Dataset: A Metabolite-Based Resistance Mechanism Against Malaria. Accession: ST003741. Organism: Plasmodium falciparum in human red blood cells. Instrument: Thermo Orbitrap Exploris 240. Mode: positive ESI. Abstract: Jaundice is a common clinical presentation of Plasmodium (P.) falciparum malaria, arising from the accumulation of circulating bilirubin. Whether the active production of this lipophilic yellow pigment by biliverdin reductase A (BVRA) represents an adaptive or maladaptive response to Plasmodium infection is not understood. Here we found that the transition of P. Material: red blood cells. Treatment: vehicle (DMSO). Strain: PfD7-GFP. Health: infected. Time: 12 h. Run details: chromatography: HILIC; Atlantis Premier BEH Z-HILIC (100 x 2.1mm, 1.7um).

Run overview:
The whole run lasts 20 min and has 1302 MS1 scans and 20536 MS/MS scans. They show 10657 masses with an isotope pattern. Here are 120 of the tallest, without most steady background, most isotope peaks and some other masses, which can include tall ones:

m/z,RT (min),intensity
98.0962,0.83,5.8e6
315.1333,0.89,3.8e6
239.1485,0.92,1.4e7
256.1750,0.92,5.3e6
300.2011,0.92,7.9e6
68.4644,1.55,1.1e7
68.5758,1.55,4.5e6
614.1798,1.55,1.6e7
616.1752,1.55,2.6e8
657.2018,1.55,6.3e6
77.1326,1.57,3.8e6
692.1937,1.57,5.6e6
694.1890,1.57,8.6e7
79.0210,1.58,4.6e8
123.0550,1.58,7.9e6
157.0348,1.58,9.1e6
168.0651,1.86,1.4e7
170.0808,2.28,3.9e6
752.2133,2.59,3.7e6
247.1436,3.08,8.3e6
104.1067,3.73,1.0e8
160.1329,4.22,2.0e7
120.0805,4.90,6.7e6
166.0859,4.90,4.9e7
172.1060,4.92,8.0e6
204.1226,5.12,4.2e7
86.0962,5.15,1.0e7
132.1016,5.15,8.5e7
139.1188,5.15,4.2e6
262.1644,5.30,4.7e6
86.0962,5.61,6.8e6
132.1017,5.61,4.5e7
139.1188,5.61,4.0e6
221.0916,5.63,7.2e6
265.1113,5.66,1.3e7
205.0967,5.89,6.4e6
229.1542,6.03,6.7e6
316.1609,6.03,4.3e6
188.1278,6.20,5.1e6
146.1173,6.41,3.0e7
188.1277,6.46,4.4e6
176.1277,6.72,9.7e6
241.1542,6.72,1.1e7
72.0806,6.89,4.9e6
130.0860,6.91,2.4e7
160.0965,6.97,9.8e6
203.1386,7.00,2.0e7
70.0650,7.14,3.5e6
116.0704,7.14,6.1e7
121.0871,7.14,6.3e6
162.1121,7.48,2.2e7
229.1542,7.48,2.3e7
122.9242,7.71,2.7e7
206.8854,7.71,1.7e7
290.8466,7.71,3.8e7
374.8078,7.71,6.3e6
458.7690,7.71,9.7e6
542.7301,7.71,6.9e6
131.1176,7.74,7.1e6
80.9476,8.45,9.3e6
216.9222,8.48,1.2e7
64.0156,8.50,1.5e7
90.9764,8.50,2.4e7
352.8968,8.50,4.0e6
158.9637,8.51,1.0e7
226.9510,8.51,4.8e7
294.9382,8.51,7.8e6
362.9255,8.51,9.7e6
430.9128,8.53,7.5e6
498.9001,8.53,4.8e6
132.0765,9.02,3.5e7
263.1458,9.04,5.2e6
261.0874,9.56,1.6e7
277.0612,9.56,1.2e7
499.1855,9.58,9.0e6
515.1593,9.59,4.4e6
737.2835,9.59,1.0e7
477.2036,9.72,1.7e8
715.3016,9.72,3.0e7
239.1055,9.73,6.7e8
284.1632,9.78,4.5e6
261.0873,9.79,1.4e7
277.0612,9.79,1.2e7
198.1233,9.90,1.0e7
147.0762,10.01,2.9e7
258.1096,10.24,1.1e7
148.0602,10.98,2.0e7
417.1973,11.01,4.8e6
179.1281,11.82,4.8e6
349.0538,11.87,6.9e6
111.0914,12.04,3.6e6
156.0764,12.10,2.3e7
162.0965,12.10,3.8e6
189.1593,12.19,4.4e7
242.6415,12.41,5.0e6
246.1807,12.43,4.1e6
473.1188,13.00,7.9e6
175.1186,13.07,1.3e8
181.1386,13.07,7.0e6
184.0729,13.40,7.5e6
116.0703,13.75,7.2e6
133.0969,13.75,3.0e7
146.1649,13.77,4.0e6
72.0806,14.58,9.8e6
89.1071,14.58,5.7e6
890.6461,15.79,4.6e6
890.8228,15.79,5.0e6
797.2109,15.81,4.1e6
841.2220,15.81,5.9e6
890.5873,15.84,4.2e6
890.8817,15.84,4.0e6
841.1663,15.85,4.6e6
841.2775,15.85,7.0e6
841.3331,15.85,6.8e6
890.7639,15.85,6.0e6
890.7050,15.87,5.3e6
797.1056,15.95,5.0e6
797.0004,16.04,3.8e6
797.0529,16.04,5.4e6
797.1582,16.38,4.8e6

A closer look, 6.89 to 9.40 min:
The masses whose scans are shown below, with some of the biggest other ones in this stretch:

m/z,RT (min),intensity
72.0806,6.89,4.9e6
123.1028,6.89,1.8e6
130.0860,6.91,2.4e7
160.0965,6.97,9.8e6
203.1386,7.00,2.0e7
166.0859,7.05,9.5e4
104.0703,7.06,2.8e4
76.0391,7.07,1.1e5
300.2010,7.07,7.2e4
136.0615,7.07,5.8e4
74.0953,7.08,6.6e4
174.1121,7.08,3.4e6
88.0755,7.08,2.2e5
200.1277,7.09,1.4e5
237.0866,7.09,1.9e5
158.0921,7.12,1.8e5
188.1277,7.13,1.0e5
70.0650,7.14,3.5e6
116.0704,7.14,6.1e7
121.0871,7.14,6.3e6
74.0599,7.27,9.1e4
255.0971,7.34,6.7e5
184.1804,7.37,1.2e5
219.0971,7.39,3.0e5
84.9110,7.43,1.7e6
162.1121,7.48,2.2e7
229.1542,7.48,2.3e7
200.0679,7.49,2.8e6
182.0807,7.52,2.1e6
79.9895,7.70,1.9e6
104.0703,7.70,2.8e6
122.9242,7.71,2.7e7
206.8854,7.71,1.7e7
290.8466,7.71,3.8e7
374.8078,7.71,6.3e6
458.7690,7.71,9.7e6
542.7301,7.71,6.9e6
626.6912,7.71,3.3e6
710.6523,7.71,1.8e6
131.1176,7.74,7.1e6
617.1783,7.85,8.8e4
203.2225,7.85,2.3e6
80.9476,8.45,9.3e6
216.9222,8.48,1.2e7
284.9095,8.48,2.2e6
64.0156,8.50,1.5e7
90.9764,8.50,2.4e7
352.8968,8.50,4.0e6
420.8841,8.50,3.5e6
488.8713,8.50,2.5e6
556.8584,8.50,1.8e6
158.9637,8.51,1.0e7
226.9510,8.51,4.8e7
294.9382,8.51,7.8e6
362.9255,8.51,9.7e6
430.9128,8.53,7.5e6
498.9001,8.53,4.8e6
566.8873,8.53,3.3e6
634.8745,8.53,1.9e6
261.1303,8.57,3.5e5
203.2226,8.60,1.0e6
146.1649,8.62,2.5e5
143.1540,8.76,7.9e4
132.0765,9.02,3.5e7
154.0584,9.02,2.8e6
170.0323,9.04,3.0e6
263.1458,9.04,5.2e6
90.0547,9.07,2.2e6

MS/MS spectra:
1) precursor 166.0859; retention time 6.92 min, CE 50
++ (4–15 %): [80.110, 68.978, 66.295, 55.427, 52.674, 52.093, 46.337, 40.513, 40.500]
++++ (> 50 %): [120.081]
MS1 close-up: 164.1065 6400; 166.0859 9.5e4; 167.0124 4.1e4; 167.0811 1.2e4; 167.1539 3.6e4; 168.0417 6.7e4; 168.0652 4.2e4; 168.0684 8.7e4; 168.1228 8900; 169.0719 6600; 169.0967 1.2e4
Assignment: C9H12NO2+; most likely C9H11NO2 as [M+H]+. No structure assigned. Much of the strong signal is not assigned to this ion.

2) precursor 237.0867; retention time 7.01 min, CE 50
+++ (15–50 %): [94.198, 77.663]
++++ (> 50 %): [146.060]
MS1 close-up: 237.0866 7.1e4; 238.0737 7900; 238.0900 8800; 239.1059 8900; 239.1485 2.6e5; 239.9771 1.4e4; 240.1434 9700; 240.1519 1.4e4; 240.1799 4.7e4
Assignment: The ion is C11H13N2O4+. This scan alone may not settle the call. (p = 0.98).
Candidates for C11H12N2O4 [M+H]+, with the chance of each: Formylkynurenine, NC(CC(=O)c1ccccc1NC=O)C(=O)O: 14%; 2-amino-3-[(3S)-3-hydroperoxyindol-3-yl]propanoic acid, NC(CC1(OO)C=Nc2ccccc21)C(=O)O: 5%; 3-(3-hydroxy-2-oxo-2,3-dihydro-1H-indol-3-yl)-alanine, NC(CC1(O)C(=O)Nc2ccccc21)C(=O)O: 4%; none of these: 77%
Fragment ions: 146.060 C9H8NO+ loss of C2H5NO3

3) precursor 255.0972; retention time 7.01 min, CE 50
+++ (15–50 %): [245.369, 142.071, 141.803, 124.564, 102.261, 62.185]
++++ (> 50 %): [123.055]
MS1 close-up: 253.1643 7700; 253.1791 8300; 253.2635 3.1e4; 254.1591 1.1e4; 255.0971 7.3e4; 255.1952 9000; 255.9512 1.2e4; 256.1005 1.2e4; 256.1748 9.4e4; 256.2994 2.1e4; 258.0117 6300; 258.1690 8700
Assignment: The ion is C11H15N2O5+. This scan alone may not settle the call.

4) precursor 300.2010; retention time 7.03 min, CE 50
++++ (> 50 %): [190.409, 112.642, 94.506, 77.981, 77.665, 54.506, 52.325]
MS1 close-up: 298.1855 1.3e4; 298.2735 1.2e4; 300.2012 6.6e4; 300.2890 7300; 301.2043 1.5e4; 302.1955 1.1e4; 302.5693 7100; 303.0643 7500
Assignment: Best ion formula, uncertain: C12H30NO7+. Another ion of the same compound would help confirm this. Much of the strong signal is not assigned to this ion.

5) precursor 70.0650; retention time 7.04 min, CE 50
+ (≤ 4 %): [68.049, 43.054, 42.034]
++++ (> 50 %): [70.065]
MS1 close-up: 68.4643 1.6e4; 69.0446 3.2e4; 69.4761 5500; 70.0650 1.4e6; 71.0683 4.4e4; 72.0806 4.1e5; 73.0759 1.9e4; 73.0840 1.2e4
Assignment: C4H8N+; most likely C4H7N as [M+H]+. No structure assigned. (p = 0.82).
Candidates for C4H7N [M+H]+, with the chance of each: 1-Pyrroline, C1=NCCC1: 19%; none of these: 81%
Fragment ions: 70.065 precursor; 43.054 C3H7+ loss of HCN; 42.034 C2H4N+ loss of C2H4

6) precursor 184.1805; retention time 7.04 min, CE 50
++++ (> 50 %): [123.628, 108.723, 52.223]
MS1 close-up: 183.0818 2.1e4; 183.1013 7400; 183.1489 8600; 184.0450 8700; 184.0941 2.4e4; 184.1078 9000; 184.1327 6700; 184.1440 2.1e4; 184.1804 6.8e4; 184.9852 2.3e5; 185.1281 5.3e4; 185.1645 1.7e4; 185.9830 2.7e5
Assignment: The ion is C10H22N3+. This scan alone may not settle the call. Much of the strong signal is not assigned to this ion. The spectrum may be mixed.

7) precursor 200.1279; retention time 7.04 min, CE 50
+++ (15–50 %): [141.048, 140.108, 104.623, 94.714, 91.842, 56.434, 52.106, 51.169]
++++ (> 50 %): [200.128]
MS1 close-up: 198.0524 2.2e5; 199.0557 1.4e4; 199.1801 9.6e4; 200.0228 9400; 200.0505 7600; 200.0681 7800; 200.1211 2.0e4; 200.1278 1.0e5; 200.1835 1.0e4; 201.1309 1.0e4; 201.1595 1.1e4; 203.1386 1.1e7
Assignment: The ion is C10H18NO3+. This scan alone may not settle the call. Much of the strong signal is not assigned to this ion.

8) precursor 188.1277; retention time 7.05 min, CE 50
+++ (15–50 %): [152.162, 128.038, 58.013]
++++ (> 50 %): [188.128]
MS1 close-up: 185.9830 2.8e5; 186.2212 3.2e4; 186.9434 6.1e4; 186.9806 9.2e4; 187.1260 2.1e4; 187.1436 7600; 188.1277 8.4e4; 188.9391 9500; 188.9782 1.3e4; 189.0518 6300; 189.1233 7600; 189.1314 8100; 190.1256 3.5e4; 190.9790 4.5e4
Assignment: The ion is C9H18NO3+. This scan alone may not settle the call. Much of the strong signal is not assigned to this ion.

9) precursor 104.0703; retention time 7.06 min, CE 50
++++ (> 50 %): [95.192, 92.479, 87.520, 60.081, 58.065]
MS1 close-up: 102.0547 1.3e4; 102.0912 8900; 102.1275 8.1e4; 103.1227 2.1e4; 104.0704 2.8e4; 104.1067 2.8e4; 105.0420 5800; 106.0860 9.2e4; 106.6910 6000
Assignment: C4H10NO2+; most likely C4H9NO2 as [M+H]+. No structure assigned.

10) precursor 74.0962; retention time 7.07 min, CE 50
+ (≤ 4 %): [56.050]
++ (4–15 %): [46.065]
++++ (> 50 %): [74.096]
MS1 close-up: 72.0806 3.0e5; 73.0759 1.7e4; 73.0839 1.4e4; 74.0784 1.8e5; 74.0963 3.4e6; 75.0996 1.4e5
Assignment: The ion is C4H12N+. (p = 1.00).
Fragment ions: 74.096 precursor; 46.065 C2H8N+ loss of C2H4

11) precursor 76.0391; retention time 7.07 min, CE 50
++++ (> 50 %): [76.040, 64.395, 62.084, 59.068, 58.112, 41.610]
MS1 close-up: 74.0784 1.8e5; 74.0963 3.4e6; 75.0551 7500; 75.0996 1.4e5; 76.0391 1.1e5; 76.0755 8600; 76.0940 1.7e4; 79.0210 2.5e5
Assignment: Best ion formula, uncertain: C2H6NO2+. This scan alone may not settle the call. Much of the strong signal is not assigned to this ion.

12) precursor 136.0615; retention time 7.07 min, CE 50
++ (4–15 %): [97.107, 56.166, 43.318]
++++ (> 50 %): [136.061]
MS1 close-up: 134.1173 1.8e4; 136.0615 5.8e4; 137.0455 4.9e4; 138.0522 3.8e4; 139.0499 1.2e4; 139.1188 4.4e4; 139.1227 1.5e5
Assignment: The ion is C5H6N5+. This scan alone may not settle the call.

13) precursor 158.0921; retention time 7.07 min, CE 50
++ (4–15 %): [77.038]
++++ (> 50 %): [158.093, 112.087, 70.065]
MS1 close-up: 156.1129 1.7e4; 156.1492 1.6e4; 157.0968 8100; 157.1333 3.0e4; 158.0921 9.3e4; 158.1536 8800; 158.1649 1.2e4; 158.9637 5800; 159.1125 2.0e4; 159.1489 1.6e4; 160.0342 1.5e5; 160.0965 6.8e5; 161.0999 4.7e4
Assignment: C6H12N3O2+; most likely C6H11N3O2 as [M+H]+. No structure assigned. (p = 0.81).
Fragment ions: 158.093 precursor; 112.087 C5H10N3+ loss of CH2O2; 70.065 C4H8N+ loss of C2H4N2O2

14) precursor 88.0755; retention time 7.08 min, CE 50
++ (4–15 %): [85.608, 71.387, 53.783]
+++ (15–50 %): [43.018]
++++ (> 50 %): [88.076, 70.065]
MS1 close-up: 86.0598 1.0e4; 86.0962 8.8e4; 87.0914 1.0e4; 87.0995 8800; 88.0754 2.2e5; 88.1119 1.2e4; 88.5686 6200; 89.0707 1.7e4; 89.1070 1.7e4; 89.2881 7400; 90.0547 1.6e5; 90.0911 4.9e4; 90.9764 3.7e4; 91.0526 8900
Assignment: C4H10NO+; most likely C4H9NO as [M+H]+. No structure assigned. (p = 0.88).
Candidates for C4H9NO [M+H]+, with the chance of each: Dimethylacetamide, CC(=O)N(C)C: 12%; 3-aminobutan-2-one, CC(=O)C(C)N: 7%; pyrrolidin-3-ol, OC1CCNC1: 4%; 2-(1-Aziridinyl)ethanol, OCCN1CC1: 3%; none of these: 74%
Fragment ions: 88.076 precursor; 70.065 C4H8N+ loss of H2O; 43.018 C2H3O+ loss of C2H7N

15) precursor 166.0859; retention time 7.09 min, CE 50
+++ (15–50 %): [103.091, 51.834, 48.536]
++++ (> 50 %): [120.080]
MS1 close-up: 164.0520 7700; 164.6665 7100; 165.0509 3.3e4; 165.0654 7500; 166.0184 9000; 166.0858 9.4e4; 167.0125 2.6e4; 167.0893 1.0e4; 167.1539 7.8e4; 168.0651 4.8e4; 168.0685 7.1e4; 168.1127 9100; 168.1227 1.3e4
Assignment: C9H12NO2+; most likely C9H11NO2 as [M+H]+. No structure assigned. This scan alone may not settle the call. (p = 0.89).
Candidates for C9H11NO2 [M+H]+, with the chance of each: Phenylalanine, NC(Cc1ccccc1)C(=O)O: 13%; none of these: 87%
Fragment ions: 120.080 C8H10N+ loss of CH2O2

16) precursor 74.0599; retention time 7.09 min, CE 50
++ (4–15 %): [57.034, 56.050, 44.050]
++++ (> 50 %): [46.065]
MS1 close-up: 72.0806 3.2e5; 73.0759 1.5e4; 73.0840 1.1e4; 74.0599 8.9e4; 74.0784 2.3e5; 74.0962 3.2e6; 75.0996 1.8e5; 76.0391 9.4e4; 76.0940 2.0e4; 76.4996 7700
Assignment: C3H8NO+; most likely C3H7NO as [M+H]+. No structure assigned. (p = 0.99) The spectrum may be mixed.
Candidates for C3H7NO [M+H]+, with the chance of each: Dimethylformamide, CN(C)C=O: 49%; N-Methylacetamide, CNC(C)=O: 3%; none of these: 48%
Fragment ions: 57.034 C3H5O+ loss of NH3; 56.050 C3H6N+ loss of H2O; 46.065 C2H8N+ loss of CO; 44.050 C2H6N+ loss of CH2O

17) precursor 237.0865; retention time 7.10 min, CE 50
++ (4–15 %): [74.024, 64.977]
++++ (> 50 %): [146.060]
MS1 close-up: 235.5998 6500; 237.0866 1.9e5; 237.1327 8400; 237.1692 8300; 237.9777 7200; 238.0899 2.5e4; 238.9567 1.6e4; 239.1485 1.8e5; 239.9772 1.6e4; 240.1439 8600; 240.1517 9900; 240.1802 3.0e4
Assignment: The ion is C11H13N2O4+. (p = 1.00).
Candidates for C11H12N2O4 [M+H]+, with the chance of each: Formylkynurenine, NC(CC(=O)c1ccccc1NC=O)C(=O)O: 15%; 2-amino-3-[(3S)-3-hydroperoxyindol-3-yl]propanoic acid, NC(CC1(OO)C=Nc2ccccc21)C(=O)O: 6%; 3-(3-hydroxy-2-oxo-2,3-dihydro-1H-indol-3-yl)-alanine, NC(CC1(O)C(=O)Nc2ccccc21)C(=O)O: 4%; none of these: 75%
Fragment ions: 146.060 C9H8NO+ loss of C2H5NO3; 74.024 C2H4NO2+

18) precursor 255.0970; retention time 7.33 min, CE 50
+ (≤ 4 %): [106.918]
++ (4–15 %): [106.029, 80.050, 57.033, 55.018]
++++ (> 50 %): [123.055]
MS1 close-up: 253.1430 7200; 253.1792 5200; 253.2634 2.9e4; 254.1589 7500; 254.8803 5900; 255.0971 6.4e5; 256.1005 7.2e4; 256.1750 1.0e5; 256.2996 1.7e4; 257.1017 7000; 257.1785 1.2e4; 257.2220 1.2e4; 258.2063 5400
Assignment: The ion is C11H15N2O5+. (p = 1.00).
Fragment ions: 123.055 C6H7N2O+; 106.029 C6H4NO+; 80.050 C5H6N+; 57.033 C3H5O+; 55.018 C3H3O+

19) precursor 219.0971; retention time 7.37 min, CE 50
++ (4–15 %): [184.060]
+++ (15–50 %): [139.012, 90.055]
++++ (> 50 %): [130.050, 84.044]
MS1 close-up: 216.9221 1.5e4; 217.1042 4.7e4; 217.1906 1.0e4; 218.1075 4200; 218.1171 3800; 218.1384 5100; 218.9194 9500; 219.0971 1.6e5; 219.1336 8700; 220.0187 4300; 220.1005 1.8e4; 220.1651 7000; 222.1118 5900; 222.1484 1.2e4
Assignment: C8H15N2O5+; most likely C8H14N2O5 as [M+H]+. No structure assigned. (p = 0.91).
Candidates for C8H14N2O5 [M+H]+, with the chance of each: CC(NC(=O)CCC(N)C(=O)O)C(=O)O: 29%; Alanine glutamate, CC(N)C(=O)NC(CCC(=O)O)C(=O)O: 12%; none of these: 59%
Fragment ions: 184.060 C8H10NO4+ loss of H2O + NH3; 130.050 C5H8NO3+ loss of C3H7NO2; 90.055 C3H8NO2+; 84.044 C4H6NO+

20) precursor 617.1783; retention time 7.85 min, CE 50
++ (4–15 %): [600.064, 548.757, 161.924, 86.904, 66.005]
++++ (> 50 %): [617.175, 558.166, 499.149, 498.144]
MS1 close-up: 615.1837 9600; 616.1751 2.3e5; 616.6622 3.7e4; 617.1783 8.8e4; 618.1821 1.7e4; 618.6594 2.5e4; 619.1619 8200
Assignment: Tentative formulas, best first: C29H33N2O11S+ 0.12.

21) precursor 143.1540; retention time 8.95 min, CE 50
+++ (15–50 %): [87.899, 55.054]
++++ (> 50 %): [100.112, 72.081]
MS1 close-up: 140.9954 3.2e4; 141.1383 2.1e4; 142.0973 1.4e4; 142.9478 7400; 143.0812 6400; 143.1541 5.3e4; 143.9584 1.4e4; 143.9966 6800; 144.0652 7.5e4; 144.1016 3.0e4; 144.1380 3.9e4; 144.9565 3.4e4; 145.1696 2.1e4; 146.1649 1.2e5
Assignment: The ion is C8H19N2+. (p = 1.00).
Fragment ions: 100.112 C6H14N+ loss of C2H5N; 72.081 C4H10N+ loss of C4H9N; 55.054 C4H7+ loss of C4H12N2

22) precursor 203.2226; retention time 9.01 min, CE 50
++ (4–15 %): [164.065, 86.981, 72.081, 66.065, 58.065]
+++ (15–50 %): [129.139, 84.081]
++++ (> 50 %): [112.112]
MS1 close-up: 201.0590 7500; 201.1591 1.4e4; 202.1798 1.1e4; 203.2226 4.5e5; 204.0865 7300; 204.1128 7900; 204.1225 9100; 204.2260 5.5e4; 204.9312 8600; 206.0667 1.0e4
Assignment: Neutral formula C10H26N4 ([M+H]+); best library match Spermine, SMILES NCCCNCCCCNCCCN.
Fragment ions: 129.139 C7H17N2+ (*CCCCNCCCN); 84.081 C5H10N+; 72.081 C4H10N+; 58.065 C3H8N+

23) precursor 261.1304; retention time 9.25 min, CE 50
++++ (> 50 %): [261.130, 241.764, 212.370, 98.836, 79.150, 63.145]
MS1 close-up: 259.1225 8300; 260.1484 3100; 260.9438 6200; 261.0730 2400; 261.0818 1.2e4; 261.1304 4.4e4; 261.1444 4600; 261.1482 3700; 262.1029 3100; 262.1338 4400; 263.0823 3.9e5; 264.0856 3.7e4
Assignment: Best ion formula, uncertain: C10H22NaO6+. Another ion of the same compound would help confirm this. Much of the strong signal is not assigned to this ion.

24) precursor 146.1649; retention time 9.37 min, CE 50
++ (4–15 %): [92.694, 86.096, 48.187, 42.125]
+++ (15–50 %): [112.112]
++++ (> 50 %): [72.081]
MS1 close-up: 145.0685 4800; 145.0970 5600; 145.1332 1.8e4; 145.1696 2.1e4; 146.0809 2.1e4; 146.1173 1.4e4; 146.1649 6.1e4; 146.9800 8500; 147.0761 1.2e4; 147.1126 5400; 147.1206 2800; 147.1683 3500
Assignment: C7H20N3+; most likely C7H19N3 as [M+H]+. No structure assigned. (p = 0.87).
Candidates for C7H19N3 [M+H]+, with the chance of each: spermidine, NCCCCNCCCN: 16%; none of these: 84%
Fragment ions: 86.096 C5H12N+ loss of C2H8N2; 72.081 C4H10N+ loss of C3H10N2

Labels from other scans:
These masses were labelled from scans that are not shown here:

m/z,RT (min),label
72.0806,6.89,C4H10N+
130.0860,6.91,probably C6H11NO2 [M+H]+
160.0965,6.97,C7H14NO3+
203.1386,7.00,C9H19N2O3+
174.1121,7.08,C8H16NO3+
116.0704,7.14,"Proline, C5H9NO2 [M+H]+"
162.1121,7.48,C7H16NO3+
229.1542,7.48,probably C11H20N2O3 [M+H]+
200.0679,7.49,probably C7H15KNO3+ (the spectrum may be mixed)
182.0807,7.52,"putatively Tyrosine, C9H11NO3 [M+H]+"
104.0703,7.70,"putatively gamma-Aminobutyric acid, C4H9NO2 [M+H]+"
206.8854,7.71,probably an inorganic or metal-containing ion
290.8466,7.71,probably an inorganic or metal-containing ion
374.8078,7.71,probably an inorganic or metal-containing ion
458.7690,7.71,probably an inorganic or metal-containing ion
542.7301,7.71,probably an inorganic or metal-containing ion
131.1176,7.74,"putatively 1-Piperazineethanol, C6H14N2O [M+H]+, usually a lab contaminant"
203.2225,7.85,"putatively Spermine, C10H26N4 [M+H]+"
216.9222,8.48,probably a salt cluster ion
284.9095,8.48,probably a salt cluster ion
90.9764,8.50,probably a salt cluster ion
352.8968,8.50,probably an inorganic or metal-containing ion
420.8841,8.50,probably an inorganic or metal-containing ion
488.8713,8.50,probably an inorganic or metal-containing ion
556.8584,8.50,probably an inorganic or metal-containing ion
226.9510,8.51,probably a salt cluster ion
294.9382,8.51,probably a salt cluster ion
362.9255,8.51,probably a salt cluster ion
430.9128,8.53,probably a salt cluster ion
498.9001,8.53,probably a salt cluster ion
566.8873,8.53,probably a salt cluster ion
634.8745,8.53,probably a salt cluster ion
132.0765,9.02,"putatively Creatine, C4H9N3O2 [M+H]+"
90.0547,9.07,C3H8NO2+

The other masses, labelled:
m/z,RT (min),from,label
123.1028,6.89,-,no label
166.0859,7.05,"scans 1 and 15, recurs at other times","probably C9H11NO2 [M+H]+ (the spectrum may be mixed) (perhaps background, or a peak's tail)"
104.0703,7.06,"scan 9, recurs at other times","probably C4H9NO2 [M+H]+ (perhaps background, or a peak's tail)"
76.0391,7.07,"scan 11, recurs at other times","tentatively C2H6NO2+ (the spectrum may be mixed) (perhaps background, or a peak's tail)"
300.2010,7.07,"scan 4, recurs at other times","tentatively C12H30NO7+ (the spectrum may be mixed) (perhaps background, or a peak's tail)"
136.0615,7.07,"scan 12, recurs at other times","probably C5H6N5+ (perhaps background, or a peak's tail)"
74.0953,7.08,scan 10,C4H12N+
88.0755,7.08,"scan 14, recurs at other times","probably C4H9NO [M+H]+ (perhaps background, or a peak's tail)"
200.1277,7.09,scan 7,probably C10H18NO3+ (the spectrum may be mixed)
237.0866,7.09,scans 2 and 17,probably C11H13N2O4+
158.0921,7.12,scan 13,probably C6H11N3O2 [M+H]+
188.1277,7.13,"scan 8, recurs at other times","probably C9H18NO3+ (the spectrum may be mixed) (perhaps background, or a peak's tail)"
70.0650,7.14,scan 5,probably C4H7N [M+H]+
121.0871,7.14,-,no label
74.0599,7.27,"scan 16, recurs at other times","probably C3H7NO [M+H]+ (the spectrum may be mixed) (perhaps background, or a peak's tail)"
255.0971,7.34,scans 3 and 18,probably C11H15N2O5+
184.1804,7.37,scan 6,probably C10H22N3+ (the spectrum may be mixed)
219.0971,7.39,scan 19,probably C8H14N2O5 [M+H]+
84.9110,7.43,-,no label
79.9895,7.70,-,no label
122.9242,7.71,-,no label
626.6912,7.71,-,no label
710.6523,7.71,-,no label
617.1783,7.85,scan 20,no label
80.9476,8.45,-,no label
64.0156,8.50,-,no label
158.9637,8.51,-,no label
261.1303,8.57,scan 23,tentatively C10H22NaO6+ (the spectrum may be mixed)
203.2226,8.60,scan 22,"putatively Spermine, C10H26N4 [M+H]+"
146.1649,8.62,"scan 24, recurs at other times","probably C7H19N3 [M+H]+ (perhaps background, or a peak's tail)"
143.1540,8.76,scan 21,C8H19N2+
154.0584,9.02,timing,probably [M+Na]+ of the molecule that gives 132.0765 (putatively Creatine)
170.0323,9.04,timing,probably [M+K]+ of the molecule that gives 132.0765 (putatively Creatine)
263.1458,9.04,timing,probably [2M+H]+ of the molecule that gives 132.0765 (putatively Creatine)

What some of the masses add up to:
- At 9.02 min, 4 masses probably come from one molecule, putatively Creatine (C4H9N3O2): 132.0765 [M+H]+, 154.0584 [M+Na]+, 170.0323 [M+K]+ and 263.1458 [2M+H]+.